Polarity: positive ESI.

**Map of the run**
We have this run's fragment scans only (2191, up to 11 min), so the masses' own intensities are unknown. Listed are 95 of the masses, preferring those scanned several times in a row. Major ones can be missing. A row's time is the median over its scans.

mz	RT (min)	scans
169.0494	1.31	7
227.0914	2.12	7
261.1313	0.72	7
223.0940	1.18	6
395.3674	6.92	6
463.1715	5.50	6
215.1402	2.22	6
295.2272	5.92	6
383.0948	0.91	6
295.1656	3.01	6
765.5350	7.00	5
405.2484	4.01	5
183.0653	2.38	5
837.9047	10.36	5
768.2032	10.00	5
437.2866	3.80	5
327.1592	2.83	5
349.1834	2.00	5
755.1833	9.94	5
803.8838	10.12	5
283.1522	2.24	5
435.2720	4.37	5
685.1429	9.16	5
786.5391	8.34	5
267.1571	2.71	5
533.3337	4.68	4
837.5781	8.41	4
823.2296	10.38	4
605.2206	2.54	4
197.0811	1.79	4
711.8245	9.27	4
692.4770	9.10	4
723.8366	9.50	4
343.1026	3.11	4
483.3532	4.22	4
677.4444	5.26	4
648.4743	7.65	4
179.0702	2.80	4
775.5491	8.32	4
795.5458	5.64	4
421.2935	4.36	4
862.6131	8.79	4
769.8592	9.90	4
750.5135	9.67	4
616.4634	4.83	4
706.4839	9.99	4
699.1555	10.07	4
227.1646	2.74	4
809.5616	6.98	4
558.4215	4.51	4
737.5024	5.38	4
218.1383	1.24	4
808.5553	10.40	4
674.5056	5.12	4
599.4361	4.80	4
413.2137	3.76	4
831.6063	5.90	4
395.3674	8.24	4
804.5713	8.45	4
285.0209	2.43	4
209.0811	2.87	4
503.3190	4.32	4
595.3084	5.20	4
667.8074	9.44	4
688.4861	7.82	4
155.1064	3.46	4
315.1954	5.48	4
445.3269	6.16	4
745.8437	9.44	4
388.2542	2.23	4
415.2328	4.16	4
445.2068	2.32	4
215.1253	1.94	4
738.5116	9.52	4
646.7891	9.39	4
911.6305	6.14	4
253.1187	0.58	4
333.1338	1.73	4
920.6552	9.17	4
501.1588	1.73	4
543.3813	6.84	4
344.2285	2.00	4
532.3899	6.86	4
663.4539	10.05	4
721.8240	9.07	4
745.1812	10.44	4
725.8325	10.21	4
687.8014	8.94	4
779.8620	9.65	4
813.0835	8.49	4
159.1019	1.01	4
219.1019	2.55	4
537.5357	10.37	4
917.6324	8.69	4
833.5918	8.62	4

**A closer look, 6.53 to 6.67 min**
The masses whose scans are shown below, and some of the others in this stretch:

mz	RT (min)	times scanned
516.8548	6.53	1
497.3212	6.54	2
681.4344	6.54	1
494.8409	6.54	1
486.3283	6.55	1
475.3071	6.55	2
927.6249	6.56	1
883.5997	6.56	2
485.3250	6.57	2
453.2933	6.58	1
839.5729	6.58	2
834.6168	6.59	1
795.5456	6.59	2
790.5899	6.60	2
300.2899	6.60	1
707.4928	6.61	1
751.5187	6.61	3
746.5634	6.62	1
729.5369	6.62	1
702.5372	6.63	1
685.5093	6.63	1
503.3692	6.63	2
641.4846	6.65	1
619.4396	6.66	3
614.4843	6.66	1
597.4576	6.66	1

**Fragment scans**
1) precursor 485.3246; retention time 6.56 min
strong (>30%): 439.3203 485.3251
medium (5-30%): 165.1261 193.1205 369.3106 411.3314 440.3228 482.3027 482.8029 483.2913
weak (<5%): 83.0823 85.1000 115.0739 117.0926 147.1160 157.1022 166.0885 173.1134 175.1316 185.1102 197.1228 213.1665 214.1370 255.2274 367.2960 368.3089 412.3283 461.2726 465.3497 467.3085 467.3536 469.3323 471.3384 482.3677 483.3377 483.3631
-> Best ion formula, uncertain: C30H45O5+.

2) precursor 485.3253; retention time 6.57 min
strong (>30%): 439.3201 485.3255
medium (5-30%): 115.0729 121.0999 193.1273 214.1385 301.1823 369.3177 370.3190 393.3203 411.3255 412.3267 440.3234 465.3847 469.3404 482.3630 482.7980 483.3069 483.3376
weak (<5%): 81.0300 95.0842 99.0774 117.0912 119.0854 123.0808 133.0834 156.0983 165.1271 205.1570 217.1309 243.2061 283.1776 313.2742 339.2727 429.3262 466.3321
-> The ion is C30H45O5+.

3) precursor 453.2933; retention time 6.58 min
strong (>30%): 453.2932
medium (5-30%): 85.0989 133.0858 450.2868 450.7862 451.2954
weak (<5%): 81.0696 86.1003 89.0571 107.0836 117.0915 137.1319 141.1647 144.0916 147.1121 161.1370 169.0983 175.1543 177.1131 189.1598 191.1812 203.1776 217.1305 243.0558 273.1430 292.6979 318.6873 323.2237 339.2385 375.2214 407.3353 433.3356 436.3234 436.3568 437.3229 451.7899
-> Fragments with one fitting formula: 147.1121 C6H15N2O2+, 137.1319 C10H17+, 133.0858 C6H13O3+, 117.0915 C6H13O2+, 81.0696 C6H9+. Formula: undetermined. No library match.

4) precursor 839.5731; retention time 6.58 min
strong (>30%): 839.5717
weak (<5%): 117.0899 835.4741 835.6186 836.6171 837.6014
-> Best ion formula, uncertain: C41H84NaO15+. This ion alone may not settle the call.

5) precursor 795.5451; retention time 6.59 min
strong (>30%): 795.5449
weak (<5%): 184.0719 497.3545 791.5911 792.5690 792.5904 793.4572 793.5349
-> Best ion formula, uncertain: C39H80NaO14+. This ion alone may not settle the call.

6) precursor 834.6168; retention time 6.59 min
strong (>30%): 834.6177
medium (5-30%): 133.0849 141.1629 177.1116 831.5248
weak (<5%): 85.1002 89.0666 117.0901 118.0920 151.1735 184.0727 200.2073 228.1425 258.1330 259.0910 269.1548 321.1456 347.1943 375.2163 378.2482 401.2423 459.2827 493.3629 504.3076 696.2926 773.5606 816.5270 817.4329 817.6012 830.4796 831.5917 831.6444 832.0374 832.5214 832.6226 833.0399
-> Best ion formula, uncertain: C41H88NO15+. A better scan would help confirm this.

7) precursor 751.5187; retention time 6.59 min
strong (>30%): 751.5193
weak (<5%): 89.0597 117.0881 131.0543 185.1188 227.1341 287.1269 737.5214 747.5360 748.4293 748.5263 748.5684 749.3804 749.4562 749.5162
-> Best ion formula, uncertain: C37H76NaO13+. This ion alone may not settle the call.

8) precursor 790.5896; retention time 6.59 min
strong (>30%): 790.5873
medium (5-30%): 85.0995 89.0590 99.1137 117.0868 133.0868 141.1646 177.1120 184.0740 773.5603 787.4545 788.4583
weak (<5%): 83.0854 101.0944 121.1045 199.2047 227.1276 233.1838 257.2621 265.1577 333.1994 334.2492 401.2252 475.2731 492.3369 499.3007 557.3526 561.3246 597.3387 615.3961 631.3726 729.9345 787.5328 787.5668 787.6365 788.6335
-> Mass differences fit NH3 to 773.5603. Fragments with one fitting formula: 89.0590 C4H9O2+, 83.0854 C6H11+. Formula: undetermined. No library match.

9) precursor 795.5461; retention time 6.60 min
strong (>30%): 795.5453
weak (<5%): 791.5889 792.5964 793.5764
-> Best ion formula, uncertain: C39H80NaO14+. This ion alone may not settle the call.

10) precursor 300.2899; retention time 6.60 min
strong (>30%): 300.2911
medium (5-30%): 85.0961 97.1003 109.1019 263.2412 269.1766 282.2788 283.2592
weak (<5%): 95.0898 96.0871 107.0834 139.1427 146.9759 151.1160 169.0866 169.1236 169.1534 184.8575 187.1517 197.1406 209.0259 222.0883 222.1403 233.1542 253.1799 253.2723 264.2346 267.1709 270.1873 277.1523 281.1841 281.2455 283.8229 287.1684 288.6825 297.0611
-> Mass differences fit H2O to 282.2788. Fragments with one fitting formula: 97.1003 C7H13+. Formula: undetermined. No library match.

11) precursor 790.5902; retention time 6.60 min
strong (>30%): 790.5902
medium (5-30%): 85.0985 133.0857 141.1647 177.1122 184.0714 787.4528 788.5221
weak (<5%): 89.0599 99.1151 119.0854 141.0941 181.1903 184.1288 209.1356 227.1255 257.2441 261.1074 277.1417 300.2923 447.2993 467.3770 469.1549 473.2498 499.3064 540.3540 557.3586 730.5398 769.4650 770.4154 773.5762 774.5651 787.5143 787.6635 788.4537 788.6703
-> Fragments with one fitting formula: 133.0857 C6H13O3+, 119.0854 C9H11+, 89.0599 C4H9O2+. Formula: undetermined. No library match.

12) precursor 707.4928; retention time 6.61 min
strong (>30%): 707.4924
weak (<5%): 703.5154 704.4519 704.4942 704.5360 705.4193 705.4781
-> Best ion formula, uncertain: C35H72NaO12+. This ion alone may not settle the call.

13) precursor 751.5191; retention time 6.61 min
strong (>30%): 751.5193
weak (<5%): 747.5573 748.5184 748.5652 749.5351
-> The ion is C37H76NaO13+. This ion alone may not settle the call.

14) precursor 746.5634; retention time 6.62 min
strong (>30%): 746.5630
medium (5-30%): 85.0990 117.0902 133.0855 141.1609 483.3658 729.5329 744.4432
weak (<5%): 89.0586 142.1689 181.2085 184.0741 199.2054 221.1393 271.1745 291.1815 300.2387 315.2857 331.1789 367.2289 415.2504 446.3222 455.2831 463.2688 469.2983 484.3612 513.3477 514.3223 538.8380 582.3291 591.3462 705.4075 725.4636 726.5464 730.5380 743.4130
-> Best ion formula, uncertain: C37H80NO13+. A better scan would help confirm this.

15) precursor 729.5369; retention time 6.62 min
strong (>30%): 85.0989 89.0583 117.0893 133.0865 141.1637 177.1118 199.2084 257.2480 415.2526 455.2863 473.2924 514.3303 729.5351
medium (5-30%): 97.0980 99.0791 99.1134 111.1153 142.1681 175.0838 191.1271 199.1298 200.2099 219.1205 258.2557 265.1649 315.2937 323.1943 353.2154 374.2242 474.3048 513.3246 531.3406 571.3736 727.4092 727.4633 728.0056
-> Best ion formula, uncertain: C37H77O13+.

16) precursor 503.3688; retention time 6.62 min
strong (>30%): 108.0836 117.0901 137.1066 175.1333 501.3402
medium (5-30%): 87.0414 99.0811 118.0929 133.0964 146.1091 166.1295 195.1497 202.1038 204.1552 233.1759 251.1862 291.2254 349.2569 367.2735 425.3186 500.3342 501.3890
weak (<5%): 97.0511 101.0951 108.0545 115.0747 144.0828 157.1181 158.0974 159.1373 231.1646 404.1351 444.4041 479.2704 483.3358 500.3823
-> Fragments with one fitting formula: 137.1066 C8H13N2+, 133.0964 C5H13N2O2+. Formula: undetermined. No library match.

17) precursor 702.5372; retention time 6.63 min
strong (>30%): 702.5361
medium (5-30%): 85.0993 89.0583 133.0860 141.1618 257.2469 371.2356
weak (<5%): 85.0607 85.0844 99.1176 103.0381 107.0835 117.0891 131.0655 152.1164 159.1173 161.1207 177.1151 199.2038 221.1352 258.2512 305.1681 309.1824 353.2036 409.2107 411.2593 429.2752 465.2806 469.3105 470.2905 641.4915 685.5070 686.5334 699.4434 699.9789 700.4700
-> Best ion formula, uncertain: C35H76NO12+. A better scan would help confirm this.

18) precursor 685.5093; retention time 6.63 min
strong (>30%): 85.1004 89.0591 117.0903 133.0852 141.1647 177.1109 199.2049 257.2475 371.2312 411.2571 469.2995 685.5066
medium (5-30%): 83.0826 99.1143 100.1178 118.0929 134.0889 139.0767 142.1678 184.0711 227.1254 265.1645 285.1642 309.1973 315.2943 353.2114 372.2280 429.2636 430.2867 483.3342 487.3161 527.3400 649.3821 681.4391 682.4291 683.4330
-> Ion C35H73O12+, likely [M+H]+ of C35H72O12; structure open. (p = 0.81). Likely class: Organooxygen compounds.
Assigned peaks: 85.1004 = C6H13+; 89.0591 = C4H9O2+; 117.0903 = C6H13O2+; 133.0852 = C6H13O3+; 177.1109 = C8H17O4+; 199.2049 = C13H27O+; 257.2475 = C16H33O2+; 265.1645 = C12H25O6+; 285.1642 = C22H21+; 353.2114 = C23H29O3+; 372.2280 = C23H32O4+•; 411.2571 = C19H39O9+; 469.2995 = C22H45O10+; 527.3400 = C25H51O11+; 685.5066 = precursor
Chance of each structure for C35H72O12 [M+H]+: 0.21 CCCCCCCCCCOCC(C)OCC(C)OCC(C)OCCOCCOCCOCCOCCOCCOCCOCCO (in silico); 0.79 none of these

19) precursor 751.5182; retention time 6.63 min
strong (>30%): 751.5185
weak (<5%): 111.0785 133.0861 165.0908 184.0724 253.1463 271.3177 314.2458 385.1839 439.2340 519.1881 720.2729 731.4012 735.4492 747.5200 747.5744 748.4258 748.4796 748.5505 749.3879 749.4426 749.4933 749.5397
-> The ion is C37H76NaO13+. This ion alone may not settle the call.

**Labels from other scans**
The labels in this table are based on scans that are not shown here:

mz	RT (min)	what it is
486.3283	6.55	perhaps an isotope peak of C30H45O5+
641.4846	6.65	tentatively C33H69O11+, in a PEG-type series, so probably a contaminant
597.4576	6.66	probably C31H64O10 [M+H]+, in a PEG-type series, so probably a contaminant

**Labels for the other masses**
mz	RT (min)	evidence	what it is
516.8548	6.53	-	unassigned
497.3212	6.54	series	likely an ethoxylated polymer, one of a series with steps of C2H4O
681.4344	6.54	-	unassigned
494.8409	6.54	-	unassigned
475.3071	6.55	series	likely an ethoxylated polymer, one of a series with steps of C2H4O
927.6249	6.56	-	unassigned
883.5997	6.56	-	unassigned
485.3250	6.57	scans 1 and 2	tentatively C30H45O5+
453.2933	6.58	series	likely an ethoxylated polymer, one of a series with steps of C2H4O
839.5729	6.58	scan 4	tentatively C41H84NaO15+
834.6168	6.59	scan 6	tentatively C41H88NO15+
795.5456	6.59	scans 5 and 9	tentatively C39H80NaO14+
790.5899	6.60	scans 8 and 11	unassigned
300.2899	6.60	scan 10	unassigned
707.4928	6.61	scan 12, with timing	probably [M+Na]+ of the molecule that gives 685.5093 (C35H72O12), in a PEG-type series, so probably a contaminant
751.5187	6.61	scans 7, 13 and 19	tentatively C37H76NaO13+
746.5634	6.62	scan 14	tentatively C37H80NO13+
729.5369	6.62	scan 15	tentatively C37H77O13+, in a PEG-type series, so probably a contaminant
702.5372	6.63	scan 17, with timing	probably [M+NH4]+ of the molecule that gives 685.5093 (C35H72O12), in a PEG-type series, so probably a contaminant
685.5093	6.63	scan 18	probably C35H72O12 [M+H]+, in a PEG-type series, so probably a contaminant
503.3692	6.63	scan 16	unassigned
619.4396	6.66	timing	probably [M+Na]+ of the molecule that gives 597.4576 (C31H64O10), in a PEG-type series, so probably a contaminant
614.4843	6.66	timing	probably [M+NH4]+ of the molecule that gives 597.4576 (C31H64O10), in a PEG-type series, so probably a contaminant

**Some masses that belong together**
- At 6.63 min, 3 masses probably come from one molecule, C35H72O12, in a PEG-type series, so probably a contaminant: 685.5093 [M+H]+, 707.4928 [M+Na]+ and 702.5372 [M+NH4]+.
- At 6.66 min, 3 masses probably come from one molecule, C31H64O10, in a PEG-type series, so probably a contaminant: 597.4576 [M+H]+, 619.4396 [M+Na]+ and 614.4843 [M+NH4]+.